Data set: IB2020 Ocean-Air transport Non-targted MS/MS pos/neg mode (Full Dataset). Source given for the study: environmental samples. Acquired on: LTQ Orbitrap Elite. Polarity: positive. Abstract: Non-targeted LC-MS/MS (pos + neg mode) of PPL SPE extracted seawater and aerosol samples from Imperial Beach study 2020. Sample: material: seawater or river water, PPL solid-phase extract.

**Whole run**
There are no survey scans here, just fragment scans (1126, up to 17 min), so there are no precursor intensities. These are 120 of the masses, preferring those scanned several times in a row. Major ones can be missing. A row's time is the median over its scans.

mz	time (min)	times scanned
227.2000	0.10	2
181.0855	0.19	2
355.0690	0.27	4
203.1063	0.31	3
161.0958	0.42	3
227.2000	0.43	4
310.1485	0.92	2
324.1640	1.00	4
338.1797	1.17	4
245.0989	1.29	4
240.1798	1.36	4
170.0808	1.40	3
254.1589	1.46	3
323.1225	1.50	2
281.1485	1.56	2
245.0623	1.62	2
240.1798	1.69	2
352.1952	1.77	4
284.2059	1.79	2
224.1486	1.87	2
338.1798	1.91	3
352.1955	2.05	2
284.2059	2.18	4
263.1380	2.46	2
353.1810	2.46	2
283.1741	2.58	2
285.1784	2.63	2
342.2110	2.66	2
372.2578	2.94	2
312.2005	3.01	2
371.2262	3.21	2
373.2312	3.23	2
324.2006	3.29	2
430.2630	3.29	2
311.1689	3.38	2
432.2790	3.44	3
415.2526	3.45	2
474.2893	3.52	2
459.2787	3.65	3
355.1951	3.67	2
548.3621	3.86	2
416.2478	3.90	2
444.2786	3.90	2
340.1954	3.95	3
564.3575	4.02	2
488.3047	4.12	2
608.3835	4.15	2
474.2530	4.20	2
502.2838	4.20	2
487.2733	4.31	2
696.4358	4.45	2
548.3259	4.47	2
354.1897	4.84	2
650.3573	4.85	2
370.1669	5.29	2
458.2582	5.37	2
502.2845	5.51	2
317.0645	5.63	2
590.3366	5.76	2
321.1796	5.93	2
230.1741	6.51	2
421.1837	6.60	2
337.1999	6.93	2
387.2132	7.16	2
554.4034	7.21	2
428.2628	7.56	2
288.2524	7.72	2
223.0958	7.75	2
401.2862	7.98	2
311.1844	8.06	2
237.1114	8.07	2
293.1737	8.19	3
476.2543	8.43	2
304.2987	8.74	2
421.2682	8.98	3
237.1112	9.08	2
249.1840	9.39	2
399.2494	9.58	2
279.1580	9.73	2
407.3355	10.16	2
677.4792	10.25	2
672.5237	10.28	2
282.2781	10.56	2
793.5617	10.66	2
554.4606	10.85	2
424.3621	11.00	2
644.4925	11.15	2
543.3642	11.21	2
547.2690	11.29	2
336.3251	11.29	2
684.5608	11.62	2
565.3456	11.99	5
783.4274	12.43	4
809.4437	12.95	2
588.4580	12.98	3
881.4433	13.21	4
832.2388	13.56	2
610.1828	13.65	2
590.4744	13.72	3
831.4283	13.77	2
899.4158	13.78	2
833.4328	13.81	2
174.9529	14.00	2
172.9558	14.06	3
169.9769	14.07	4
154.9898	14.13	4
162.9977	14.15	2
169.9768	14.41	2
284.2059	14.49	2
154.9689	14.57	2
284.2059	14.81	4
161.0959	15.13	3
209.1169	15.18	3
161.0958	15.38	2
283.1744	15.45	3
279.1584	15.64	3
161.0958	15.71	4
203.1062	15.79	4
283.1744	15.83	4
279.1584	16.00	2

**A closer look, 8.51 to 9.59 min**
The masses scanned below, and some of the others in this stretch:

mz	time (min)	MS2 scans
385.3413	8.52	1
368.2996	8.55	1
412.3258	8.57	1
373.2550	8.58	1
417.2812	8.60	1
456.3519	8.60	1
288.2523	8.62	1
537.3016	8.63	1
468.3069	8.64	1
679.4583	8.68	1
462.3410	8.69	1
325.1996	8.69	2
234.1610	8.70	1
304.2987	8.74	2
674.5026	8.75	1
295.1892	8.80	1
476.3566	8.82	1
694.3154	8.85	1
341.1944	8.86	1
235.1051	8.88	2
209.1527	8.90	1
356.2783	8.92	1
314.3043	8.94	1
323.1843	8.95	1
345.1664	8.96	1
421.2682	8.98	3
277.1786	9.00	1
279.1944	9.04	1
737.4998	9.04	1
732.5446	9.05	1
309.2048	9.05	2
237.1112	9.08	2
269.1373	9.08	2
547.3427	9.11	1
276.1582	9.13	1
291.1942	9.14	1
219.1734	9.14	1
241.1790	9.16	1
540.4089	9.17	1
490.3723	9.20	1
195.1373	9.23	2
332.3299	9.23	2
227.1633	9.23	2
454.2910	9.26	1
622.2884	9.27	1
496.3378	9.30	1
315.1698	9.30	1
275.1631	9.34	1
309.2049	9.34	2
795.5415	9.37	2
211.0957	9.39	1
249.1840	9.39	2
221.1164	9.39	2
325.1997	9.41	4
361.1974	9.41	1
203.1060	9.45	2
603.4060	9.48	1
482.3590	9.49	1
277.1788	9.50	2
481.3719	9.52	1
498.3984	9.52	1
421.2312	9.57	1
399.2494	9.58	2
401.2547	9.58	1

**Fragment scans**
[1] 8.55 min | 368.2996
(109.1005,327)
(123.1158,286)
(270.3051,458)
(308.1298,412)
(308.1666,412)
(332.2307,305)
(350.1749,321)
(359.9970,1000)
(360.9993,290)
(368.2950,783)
Best ion formula, uncertain: C18H42NO6+. Another ion of the same compound would help confirm this.

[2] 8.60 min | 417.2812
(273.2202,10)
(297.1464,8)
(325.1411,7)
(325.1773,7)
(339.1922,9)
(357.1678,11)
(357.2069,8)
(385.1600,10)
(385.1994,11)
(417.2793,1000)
The ion is C20H42NaO7+. Another ion of the same compound would help confirm this.

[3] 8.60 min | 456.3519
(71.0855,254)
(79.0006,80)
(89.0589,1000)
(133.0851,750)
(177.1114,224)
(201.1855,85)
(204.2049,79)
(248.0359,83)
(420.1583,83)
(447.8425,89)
Likely formula C22H46O8 ([M+NH4]+, ion C22H50NO8+). Confidence 0.93. Likely class: Organooxygen compounds. A better scan would help confirm this.
Possible structures for C22H46O8 [M+NH4]+ (probability): CCCCCCCCOCCOCCOCCOCCOCCOCCOCCO, p=0.43; CCCCC(CC)COCCOCCOCCOCCOCCOCCOCCO, p=0.08; other, p=0.49
Annotated peaks: 71.0855 = C5H11+; 89.0589 = C4H9O2+; 133.0851 = C6H13O3+; 177.1114 = C8H17O4+

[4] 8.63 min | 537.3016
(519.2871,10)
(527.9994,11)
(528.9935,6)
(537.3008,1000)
Best ion formula, uncertain: C27H46NaO9+.

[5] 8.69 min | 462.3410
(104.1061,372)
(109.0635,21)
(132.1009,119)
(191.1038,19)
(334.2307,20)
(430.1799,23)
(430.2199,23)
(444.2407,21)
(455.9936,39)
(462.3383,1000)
Likely LDGCC 14:0, CCCCCCCCCCCCCC(=O)OCC(O)COC(OCC[N+](C)(C)C)C(=O)[O-] or a close isomer (C24H47NO7, [M+H]+). Confidence 0.75.
Possible structures for C24H47NO7 [M+H]+ (probability): LDGCC 14:0, CCCCCCCCCCCCCC(=O)OCC(O)COC(OCC[N+](C)(C)C)C(=O)[O-], p=0.31; other, p=0.69
Annotated peaks: 104.1061 = C5H14NO+; 109.0635 = C7H9O+; 132.1009 = C6H14NO2+; 462.3383 = C24H48NO7+ (precursor)

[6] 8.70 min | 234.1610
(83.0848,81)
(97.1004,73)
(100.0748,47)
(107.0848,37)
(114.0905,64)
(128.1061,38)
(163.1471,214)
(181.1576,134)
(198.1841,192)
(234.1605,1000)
Best ion formula, uncertain: C12H25ClNO+. Confidence 0.79.
Annotated peaks: 83.0848 = C6H11+; 97.1004 = C7H13+; 100.0748 = C5H10NO+; 107.0848 = C8H11+; 114.0905 = C6H12NO+; 128.1061 = C7H14NO+; 198.1841 = C12H24NO+ (HCl lost); 234.1605 = C12H25ClNO+ (precursor)

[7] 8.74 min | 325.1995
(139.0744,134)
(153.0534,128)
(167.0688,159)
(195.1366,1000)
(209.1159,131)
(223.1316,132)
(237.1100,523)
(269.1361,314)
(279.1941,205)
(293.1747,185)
Likely formula C18H28O5 ([M+H]+, ion C18H29O5+). Confidence 0.82.
Annotated peaks: 139.0744 = C8H11O2+; 153.0534 = C8H9O3+; 167.0688 = C9H11O3+; 195.1366 = C12H19O2+; 209.1159 = C12H17O3+; 223.1316 = C13H19O3+; 237.1100 = C13H17O4+ (C5H12O lost); 269.1361 = C14H21O5+ (C4H8 lost); 279.1941 = C17H27O3+ (CH2O2 lost)

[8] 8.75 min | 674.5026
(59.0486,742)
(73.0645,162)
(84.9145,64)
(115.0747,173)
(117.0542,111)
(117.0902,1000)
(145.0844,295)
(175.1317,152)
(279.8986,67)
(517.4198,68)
Likely PPG (11), CC(O)COC(C)COC(C)COC(C)COC(C)COC(C)COC(C)COC(C)COC(C)COC(C)COC(C)CO (C33H68O12, [M+NH4]+). Confidence 0.79. Likely class: Organooxygen compounds.
Possible structures for C33H68O12 [M+NH4]+ (probability): PPG (11), CC(O)COC(C)COC(C)COC(C)COC(C)COC(C)COC(C)COC(C)COC(C)COC(C)COC(C)CO, p=0.79; other, p=0.21
Annotated peaks: 59.0486 = C3H7O+; 73.0645 = C4H9O+; 115.0747 = C6H11O2+; 117.0542 = C5H9O3+; 117.0902 = C6H13O2+; 145.0844 = C7H13O3+; 175.1317 = C9H19O3+

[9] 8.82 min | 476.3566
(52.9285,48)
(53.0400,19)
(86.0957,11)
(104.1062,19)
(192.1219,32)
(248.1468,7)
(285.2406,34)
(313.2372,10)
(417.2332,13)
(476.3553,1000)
Best ion formula, uncertain: C25H50NO7+. A better scan would help confirm this.

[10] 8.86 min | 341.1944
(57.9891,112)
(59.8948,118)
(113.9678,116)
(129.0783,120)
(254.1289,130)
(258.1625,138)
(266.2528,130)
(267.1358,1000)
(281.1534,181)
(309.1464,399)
The ion is C18H29O6+. A better scan would help confirm this.

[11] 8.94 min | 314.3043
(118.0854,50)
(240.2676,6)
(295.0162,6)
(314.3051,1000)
The ion is C19H40NO2+. Confidence 1.00.
Annotated peaks: 118.0854 = C5H12NO2+; 240.2676 = C16H34N+ (C3H6O2 lost); 314.3051 = C19H40NO2+ (precursor)

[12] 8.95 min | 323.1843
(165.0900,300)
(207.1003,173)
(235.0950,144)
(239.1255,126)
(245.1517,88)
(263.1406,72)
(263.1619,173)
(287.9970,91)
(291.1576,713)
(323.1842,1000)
Likely formula C18H26O5 ([M+H]+, ion C18H27O5+). Confidence 0.90.
Annotated peaks: 165.0900 = C10H13O2+; 207.1003 = C12H15O3+; 235.0950 = C13H15O4+ (C5H12O lost); 239.1255 = C13H19O4+ (C5H8O lost); 245.1517 = C16H21O2+ (C2H6O3 lost); 263.1619 = C16H23O3+ (C2H4O2 lost); 291.1576 = C17H23O4+ (CH4O lost); 323.1842 = C18H27O5+ (precursor)

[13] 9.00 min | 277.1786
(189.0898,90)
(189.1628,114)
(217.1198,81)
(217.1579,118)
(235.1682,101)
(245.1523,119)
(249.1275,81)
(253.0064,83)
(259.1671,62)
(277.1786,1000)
The ion is C17H25O3+. Confidence 0.99.
Annotated peaks: 189.0898 = C12H13O2+ (C5H12O lost); 189.1628 = C14H21+ (C3H4O3 lost); 217.1579 = C15H21O+ (C2H4O2 lost); 235.1682 = C15H23O2+ (C2H2O lost); 245.1523 = C16H21O2+ (CH4O lost); 259.1671 = C17H23O2+ (H2O lost); 277.1786 = C17H25O3+ (precursor)

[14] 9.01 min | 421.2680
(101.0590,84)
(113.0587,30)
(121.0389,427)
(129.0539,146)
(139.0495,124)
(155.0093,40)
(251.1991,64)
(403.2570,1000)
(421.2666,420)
Formula only (level 4): ion C23H37N2O5+; adduct uncertain.
Annotated peaks: 101.0590 = C5H9O2+; 121.0389 = C6H5N2O+; 129.0539 = C6H9O3+; 139.0495 = C6H7N2O2+; 251.1991 = C16H27O2+; 403.2570 = C23H35N2O4+ (H2O lost); 421.2666 = C23H37N2O5+ (precursor)

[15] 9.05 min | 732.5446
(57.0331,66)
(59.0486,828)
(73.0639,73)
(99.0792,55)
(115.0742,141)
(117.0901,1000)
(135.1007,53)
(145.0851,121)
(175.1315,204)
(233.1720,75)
[M+NH4]+ of C36H74O13: PPG (12), CC(O)COC(C)COC(C)COC(C)COC(C)COC(C)COC(C)COC(C)COC(C)COC(C)COC(C)COC(C)CO. Confidence 0.92.
Possible structures for C36H74O13 [M+NH4]+ (probability): PPG (12), CC(O)COC(C)COC(C)COC(C)COC(C)COC(C)COC(C)COC(C)COC(C)COC(C)COC(C)COC(C)CO, p=0.92; other, p=0.08
Annotated peaks: 57.0331 = C3H5O+; 59.0486 = C3H7O+; 73.0639 = C4H9O+; 99.0792 = C6H11O+; 115.0742 = C6H11O2+; 117.0901 = C6H13O2+; 135.1007 = C6H15O3+; 145.0851 = C7H13O3+; 175.1315 = C9H19O3+

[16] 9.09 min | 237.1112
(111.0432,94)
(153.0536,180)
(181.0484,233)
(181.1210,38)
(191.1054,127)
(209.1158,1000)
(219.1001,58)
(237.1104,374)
The ion is C13H17O4+. Confidence 0.99.
Annotated peaks: 111.0432 = C6H7O2+; 153.0536 = C8H9O3+ (C5H8O lost); 181.0484 = C9H9O4+ (C4H8 lost); 191.1054 = C12H15O2+ (CH2O2 lost); 209.1158 = C12H17O3+ (CO lost); 219.1001 = C13H15O3+ (H2O lost); 237.1104 = C13H17O4+ (precursor)

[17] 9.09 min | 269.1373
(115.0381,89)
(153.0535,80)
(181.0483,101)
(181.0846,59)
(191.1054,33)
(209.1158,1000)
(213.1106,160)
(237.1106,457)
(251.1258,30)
The ion is C14H21O5+. Confidence 1.00.
Annotated peaks: 115.0381 = C5H7O3+; 153.0535 = C8H9O3+; 181.0483 = C9H9O4+ (C5H12O lost); 181.0846 = C10H13O3+ (C4H8O2 lost); 209.1158 = C12H17O3+ (C2H4O2 lost); 213.1106 = C11H17O4+ (C3H4O lost); 237.1106 = C13H17O4+ (CH4O lost)

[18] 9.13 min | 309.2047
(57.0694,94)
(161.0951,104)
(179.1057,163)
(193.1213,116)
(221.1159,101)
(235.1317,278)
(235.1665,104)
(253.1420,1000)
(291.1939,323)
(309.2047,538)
The ion is C18H29O4+. Confidence 0.98.
Annotated peaks: 57.0694 = C4H9+; 161.0951 = C11H13O+; 179.1057 = C11H15O2+; 193.1213 = C12H17O2+; 221.1159 = C13H17O3+ (C5H12O lost); 235.1317 = C14H19O3+ (C4H10O lost); 253.1420 = C14H21O4+ (C4H8 lost); 291.1939 = C18H27O3+ (H2O lost); 309.2047 = C18H29O4+ (precursor)

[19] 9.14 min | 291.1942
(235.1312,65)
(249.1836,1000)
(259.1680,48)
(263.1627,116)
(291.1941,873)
The ion is C18H27O3+. Confidence 1.00.
Annotated peaks: 235.1312 = C14H19O3+ (C4H8 lost); 249.1836 = C16H25O2+ (C2H2O lost); 259.1680 = C17H23O2+ (CH4O lost); 263.1627 = C16H23O3+ (C2H4 lost); 291.1941 = C18H27O3+ (precursor)

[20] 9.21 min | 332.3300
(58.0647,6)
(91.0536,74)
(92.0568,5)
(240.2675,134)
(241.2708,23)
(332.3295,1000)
[M]+ of C23H42N: Benzyl-dimethyl-tetradecylammonium, CCCCCCCCCCCCCC[N+](C)(C)Cc1ccccc1, or an isomer much like it. Confidence 0.96. Likely class: Benzene and substituted derivatives.
Annotated peaks: 58.0647 = C3H8N+; 91.0536 = C7H7+; 240.2675 = C16H34N+ (C7H8 lost); 332.3295 = C23H42N+ (precursor)

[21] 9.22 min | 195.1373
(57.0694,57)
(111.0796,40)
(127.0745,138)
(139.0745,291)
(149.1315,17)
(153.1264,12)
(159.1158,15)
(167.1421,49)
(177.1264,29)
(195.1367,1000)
The ion is C12H19O2+. Confidence 1.00.
Annotated peaks: 57.0694 = C4H9+; 111.0796 = C7H11O+ (C5H8O lost); 127.0745 = C7H11O2+ (C5H8 lost); 139.0745 = C8H11O2+ (C4H8 lost); 149.1315 = C11H17+ (CH2O2 lost); 153.1264 = C10H17O+ (C2H2O lost); 159.1158 = C12H15+ (2 H2O lost); 167.1421 = C11H19O+ (CO lost); 177.1264 = C12H17O+ (H2O lost); 195.1367 = C12H19O2+ (precursor)

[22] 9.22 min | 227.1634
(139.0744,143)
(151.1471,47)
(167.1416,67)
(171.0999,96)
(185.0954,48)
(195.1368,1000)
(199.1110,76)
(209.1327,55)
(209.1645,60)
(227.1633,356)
Likely formula C13H22O3 ([M+H]+, ion C13H23O3+). Confidence 0.95.
Possible structures for C13H22O3 [M+H]+ (probability): Methyl dihydrojasmonate, CCCCCC1C(=O)CCC1CC(=O)OC, p=0.06; other, p=0.94
Annotated peaks: 139.0744 = C8H11O2+ (C5H12O lost); 151.1471 = C11H19+ (C2H4O3 lost); 167.1416 = C11H19O+ (C2H4O2 lost); 171.0999 = C9H15O3+ (C4H8 lost); 195.1368 = C12H19O2+ (CH4O lost); 227.1633 = C13H23O3+ (precursor)

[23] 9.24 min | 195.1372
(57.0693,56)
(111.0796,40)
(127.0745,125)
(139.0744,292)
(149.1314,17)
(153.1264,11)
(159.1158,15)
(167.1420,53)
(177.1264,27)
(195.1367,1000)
The ion is C12H19O2+. Confidence 1.00.
Annotated peaks: 57.0693 = C4H9+; 111.0796 = C7H11O+ (C5H8O lost); 127.0745 = C7H11O2+ (C5H8 lost); 139.0744 = C8H11O2+ (C4H8 lost); 149.1314 = C11H17+ (CH2O2 lost); 159.1158 = C12H15+ (2 H2O lost); 167.1420 = C11H19O+ (CO lost); 177.1264 = C12H17O+ (H2O lost); 195.1367 = C12H19O2+ (precursor)

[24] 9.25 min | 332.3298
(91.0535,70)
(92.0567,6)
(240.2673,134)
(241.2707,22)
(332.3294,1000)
[M]+ of C23H42N: Benzyl-dimethyl-tetradecylammonium, CCCCCCCCCCCCCC[N+](C)(C)Cc1ccccc1, or an isomer much like it. Confidence 0.97. Likely class: Benzene and substituted derivatives.
Annotated peaks: 91.0535 = C7H7+; 240.2673 = C16H34N+ (C7H8 lost); 332.3294 = C23H42N+ (precursor)

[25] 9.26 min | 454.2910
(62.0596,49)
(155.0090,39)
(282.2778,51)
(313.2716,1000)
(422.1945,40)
Fragments are those of a lysophosphatidylethanolamine. Mass fits LPE 16:0, C21H44NO7P, as [M+H]+.
Annotated peaks: 62.0596 = C2H8NO+; 282.2778 = C18H36NO+; 313.2716 = C19H37O3+

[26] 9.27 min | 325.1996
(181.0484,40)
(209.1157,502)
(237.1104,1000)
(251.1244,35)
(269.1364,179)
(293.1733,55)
Best ion formula, uncertain: C18H29O5+. Confidence 0.84.
Annotated peaks: 209.1157 = C12H17O3+; 237.1104 = C13H17O4+ (C5H12O lost); 269.1364 = C14H21O5+ (C4H8 lost); 293.1733 = C17H25O4+ (CH4O lost)

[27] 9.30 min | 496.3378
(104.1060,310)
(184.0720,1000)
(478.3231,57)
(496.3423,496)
lysophosphatidylcholine; LPC 16:0; C24H50NO7P; [M+H]+.
Annotated peaks: 104.1060 = C5H14NO+; 184.0720 = C5H15NO4P+; 496.3423 = C24H51NO7P+ (precursor)

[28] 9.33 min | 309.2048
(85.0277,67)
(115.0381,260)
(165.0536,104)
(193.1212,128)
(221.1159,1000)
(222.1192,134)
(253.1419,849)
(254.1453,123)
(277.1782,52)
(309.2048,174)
Likely formula C18H28O4 ([M+H]+, ion C18H29O4+). Confidence 0.94.
Annotated peaks: 85.0277 = C4H5O2+; 115.0381 = C5H7O3+; 165.0536 = C9H9O3+; 193.1212 = C12H17O2+; 221.1159 = C13H17O3+ (C5H12O lost); 253.1419 = C14H21O4+ (C4H8 lost); 277.1782 = C17H25O3+ (CH4O lost); 309.2048 = C18H29O4+ (precursor)

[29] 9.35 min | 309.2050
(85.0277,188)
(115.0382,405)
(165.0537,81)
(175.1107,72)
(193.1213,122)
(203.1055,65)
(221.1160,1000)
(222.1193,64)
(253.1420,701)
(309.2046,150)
The ion is C18H29O4+. Confidence 0.99.
Annotated peaks: 85.0277 = C4H5O2+; 115.0382 = C5H7O3+; 165.0537 = C9H9O3+; 175.1107 = C12H15O+; 193.1213 = C12H17O2+; 221.1160 = C13H17O3+ (C5H12O lost); 253.1420 = C14H21O4+ (C4H8 lost); 309.2046 = C18H29O4+ (precursor)

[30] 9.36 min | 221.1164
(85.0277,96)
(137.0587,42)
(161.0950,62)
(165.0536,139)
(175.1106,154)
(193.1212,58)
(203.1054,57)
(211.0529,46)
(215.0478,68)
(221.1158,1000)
The ion is C13H17O3+. Confidence 1.00.
Annotated peaks: 85.0277 = C4H5O2+; 137.0587 = C8H9O2+ (C5H8O lost); 161.0950 = C11H13O+ (C2H4O2 lost); 165.0536 = C9H9O3+ (C4H8 lost); 175.1106 = C12H15O+ (CH2O2 lost); 193.1212 = C12H17O2+ (CO lost); 203.1054 = C13H15O2+ (H2O lost); 221.1158 = C13H17O3+ (precursor)

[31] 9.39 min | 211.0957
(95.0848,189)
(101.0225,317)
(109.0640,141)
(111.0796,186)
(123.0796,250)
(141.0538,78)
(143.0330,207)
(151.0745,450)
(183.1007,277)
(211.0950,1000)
The ion is C11H15O4+. Confidence 1.00.
Annotated peaks: 95.0848 = C7H11+; 101.0225 = C4H5O3+; 109.0640 = C7H9O+; 111.0796 = C7H11O+; 123.0796 = C8H11O+ (C3H4O3 lost); 141.0538 = C7H9O3+ (C4H6O lost); 143.0330 = C6H7O4+ (C5H8 lost); 151.0745 = C9H11O2+ (C2H4O2 lost); 183.1007 = C10H15O3+ (CO lost); 211.0950 = C11H15O4+ (precursor)

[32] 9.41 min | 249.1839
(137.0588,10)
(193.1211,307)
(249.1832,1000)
Likely formula C16H24O2 ([M+H]+, ion C16H25O2+). Confidence 0.92.
Possible structures for C16H24O2 [M+H]+ (probability): 3',5'-Bis(tert-butyl)-4'-hydroxyacetophenone, CC(=O)c1cc(C(C)(C)C)c(O)c(C(C)(C)C)c1, p=0.15; 2,2,4,5-tetramethyl-8-propyl-3,4-dihydrochromen-7-ol, CCCc1c(O)cc(C)c2c1OC(C)(C)CC2C, p=0.06; other, p=0.79
Annotated peaks: 193.1211 = C12H17O2+ (C4H8 lost); 249.1832 = C16H25O2+ (precursor)

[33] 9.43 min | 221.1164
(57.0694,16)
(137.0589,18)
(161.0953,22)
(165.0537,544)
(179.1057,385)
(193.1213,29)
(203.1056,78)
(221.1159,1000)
The ion is C13H17O3+. Confidence 1.00.
Annotated peaks: 161.0953 = C11H13O+ (C2H4O2 lost); 165.0537 = C9H9O3+ (C4H8 lost); 179.1057 = C11H15O2+ (C2H2O lost); 193.1213 = C12H17O2+ (CO lost); 203.1056 = C13H15O2+ (H2O lost); 221.1159 = C13H17O3+ (precursor)

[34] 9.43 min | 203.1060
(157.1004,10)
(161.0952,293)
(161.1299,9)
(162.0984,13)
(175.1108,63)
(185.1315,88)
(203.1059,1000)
The ion is C13H15O2+. Confidence 1.00.
Annotated peaks: 161.0952 = C11H13O+ (C2H2O lost); 175.1108 = C12H15O+ (CO lost); 203.1059 = C13H15O2+ (precursor)

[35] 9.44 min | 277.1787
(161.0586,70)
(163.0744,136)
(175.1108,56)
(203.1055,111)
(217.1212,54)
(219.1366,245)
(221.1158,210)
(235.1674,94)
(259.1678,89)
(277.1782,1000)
The ion is C17H25O3+. Confidence 1.00.
Annotated peaks: 161.0586 = C10H9O2+; 163.0744 = C10H11O2+; 175.1108 = C12H15O+; 203.1055 = C13H15O2+ (C4H10O lost); 217.1212 = C14H17O2+ (C3H8O lost); 219.1366 = C14H19O2+ (C3H6O lost); 221.1158 = C13H17O3+ (C4H8 lost); 235.1674 = C15H23O2+ (C2H2O lost); 259.1678 = C17H23O2+ (H2O lost); 277.1782 = C17H25O3+ (precursor)

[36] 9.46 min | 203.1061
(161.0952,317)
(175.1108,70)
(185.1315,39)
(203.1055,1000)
The ion is C13H15O2+. Confidence 1.00.
Annotated peaks: 161.0952 = C11H13O+ (C2H2O lost); 175.1108 = C12H15O+ (CO lost); 203.1055 = C13H15O2+ (precursor)

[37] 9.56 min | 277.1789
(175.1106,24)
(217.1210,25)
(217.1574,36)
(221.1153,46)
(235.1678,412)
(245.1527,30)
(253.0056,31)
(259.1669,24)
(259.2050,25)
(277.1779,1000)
The ion is C17H25O3+. Confidence 0.99.
Annotated peaks: 175.1106 = C12H15O+; 217.1210 = C14H17O2+ (C3H8O lost); 217.1574 = C15H21O+ (C2H4O2 lost); 221.1153 = C13H17O3+ (C4H8 lost); 235.1678 = C15H23O2+ (C2H2O lost); 245.1527 = C16H21O2+ (CH4O lost); 259.1669 = C17H23O2+ (H2O lost); 277.1779 = C17H25O3+ (precursor)

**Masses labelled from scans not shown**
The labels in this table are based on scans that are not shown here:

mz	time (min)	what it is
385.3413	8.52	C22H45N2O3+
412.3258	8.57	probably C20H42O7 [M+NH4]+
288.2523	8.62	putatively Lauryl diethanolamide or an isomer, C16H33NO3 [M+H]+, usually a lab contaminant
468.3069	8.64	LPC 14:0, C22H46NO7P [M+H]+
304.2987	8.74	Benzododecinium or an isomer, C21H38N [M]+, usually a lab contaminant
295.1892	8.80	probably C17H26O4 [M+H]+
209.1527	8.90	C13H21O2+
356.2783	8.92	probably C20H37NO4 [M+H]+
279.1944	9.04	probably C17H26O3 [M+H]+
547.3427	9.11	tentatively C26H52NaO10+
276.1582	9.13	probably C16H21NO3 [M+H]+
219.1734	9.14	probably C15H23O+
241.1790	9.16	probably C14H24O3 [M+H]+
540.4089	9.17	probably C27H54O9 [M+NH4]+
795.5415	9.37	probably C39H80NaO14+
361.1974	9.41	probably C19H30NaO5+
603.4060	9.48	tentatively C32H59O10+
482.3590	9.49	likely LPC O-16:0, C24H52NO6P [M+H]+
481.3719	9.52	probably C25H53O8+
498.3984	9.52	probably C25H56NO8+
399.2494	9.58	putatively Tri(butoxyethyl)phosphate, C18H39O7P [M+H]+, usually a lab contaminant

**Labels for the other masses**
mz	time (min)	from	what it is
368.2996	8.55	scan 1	tentatively C18H42NO6+
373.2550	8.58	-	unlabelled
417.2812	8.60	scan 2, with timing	probably [M+Na]+ of the molecule that gives 412.3258 (C20H42O7)
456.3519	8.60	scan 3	probably C22H46O8 [M+NH4]+
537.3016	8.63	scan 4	tentatively C27H46NaO9+
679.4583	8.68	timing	probably [M+Na]+ of the molecule that gives 674.5026 (likely PPG (11)), usually a lab contaminant
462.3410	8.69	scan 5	likely LDGCC 14:0 or an isomer, C24H47NO7 [M+H]+
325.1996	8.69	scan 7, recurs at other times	probably C18H28O5 [M+H]+ (perhaps background, or a peak's tail)
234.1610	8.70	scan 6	tentatively C12H25ClNO+
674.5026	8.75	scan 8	likely PPG (11), C33H68O12 [M+NH4]+, usually a lab contaminant
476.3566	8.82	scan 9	tentatively C25H50NO7+
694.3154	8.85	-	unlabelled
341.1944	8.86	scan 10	probably C18H29O6+
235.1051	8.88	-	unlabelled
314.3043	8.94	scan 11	C19H40NO2+
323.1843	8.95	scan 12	probably C18H26O5 [M+H]+
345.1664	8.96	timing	probably [M+Na]+ of the molecule that gives 323.1843 (C18H26O5)
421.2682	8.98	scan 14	C23H37N2O5+
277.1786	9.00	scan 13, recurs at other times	C17H25O3+ (perhaps background, or a peak's tail)
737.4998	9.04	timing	probably [M+Na]+ of the molecule that gives 732.5446 (PPG (12)), usually a lab contaminant
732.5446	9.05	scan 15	PPG (12), C36H74O13 [M+NH4]+, usually a lab contaminant
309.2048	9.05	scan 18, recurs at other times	C18H29O4+ (perhaps background, or a peak's tail)
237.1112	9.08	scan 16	C13H17O4+
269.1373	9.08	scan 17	C14H21O5+
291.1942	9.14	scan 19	C18H27O3+
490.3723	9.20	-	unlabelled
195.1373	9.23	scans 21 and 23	C12H19O2+
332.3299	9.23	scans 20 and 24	Benzyl-dimethyl-tetradecylammonium or an isomer, C23H42N [M]+, usually a lab contaminant
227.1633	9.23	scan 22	probably C13H22O3 [M+H]+
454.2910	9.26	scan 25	LPE 16:0, C21H44NO7P [M+H]+
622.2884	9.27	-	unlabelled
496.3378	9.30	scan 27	LPC 16:0, C24H50NO7P [M+H]+
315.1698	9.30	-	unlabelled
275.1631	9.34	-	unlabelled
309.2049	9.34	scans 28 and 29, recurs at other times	probably C18H28O4 [M+H]+ (perhaps background, or a peak's tail)
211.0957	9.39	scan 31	C11H15O4+
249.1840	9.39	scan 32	probably C16H24O2 [M+H]+
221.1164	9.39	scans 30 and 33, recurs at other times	C13H17O3+ (perhaps background, or a peak's tail)
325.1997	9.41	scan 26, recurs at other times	tentatively C18H29O5+ (perhaps background, or a peak's tail)
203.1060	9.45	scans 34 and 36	C13H15O2+
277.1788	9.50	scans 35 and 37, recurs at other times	C17H25O3+ (perhaps background, or a peak's tail)
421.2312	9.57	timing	probably [M+Na]+ of the molecule that gives 399.2494 (putatively Tri(butoxyethyl)phosphate), usually a lab contaminant
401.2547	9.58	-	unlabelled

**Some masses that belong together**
- At 8.57 min, 2 masses probably come from one molecule, C20H42O7: 412.3258 [M+NH4]+ and 417.2812 [M+Na]+.
- At 8.75 min, 2 masses probably come from one molecule, likely PPG (11) (C33H68O12), usually a lab contaminant: 674.5026 [M+NH4]+ and 679.4583 [M+Na]+.
- At 8.95 min, 2 masses probably come from one molecule, C18H26O5: 323.1843 [M+H]+ and 345.1664 [M+Na]+.
- At 9.05 min, 2 masses probably come from one molecule, PPG (12) (C36H74O13), usually a lab contaminant: 732.5446 [M+NH4]+ and 737.4998 [M+Na]+.
- At 9.58 min, 2 masses probably come from one molecule, putatively Tri(butoxyethyl)phosphate (C18H39O7P), usually a lab contaminant: 399.2494 [M+H]+ and 421.2312 [M+Na]+.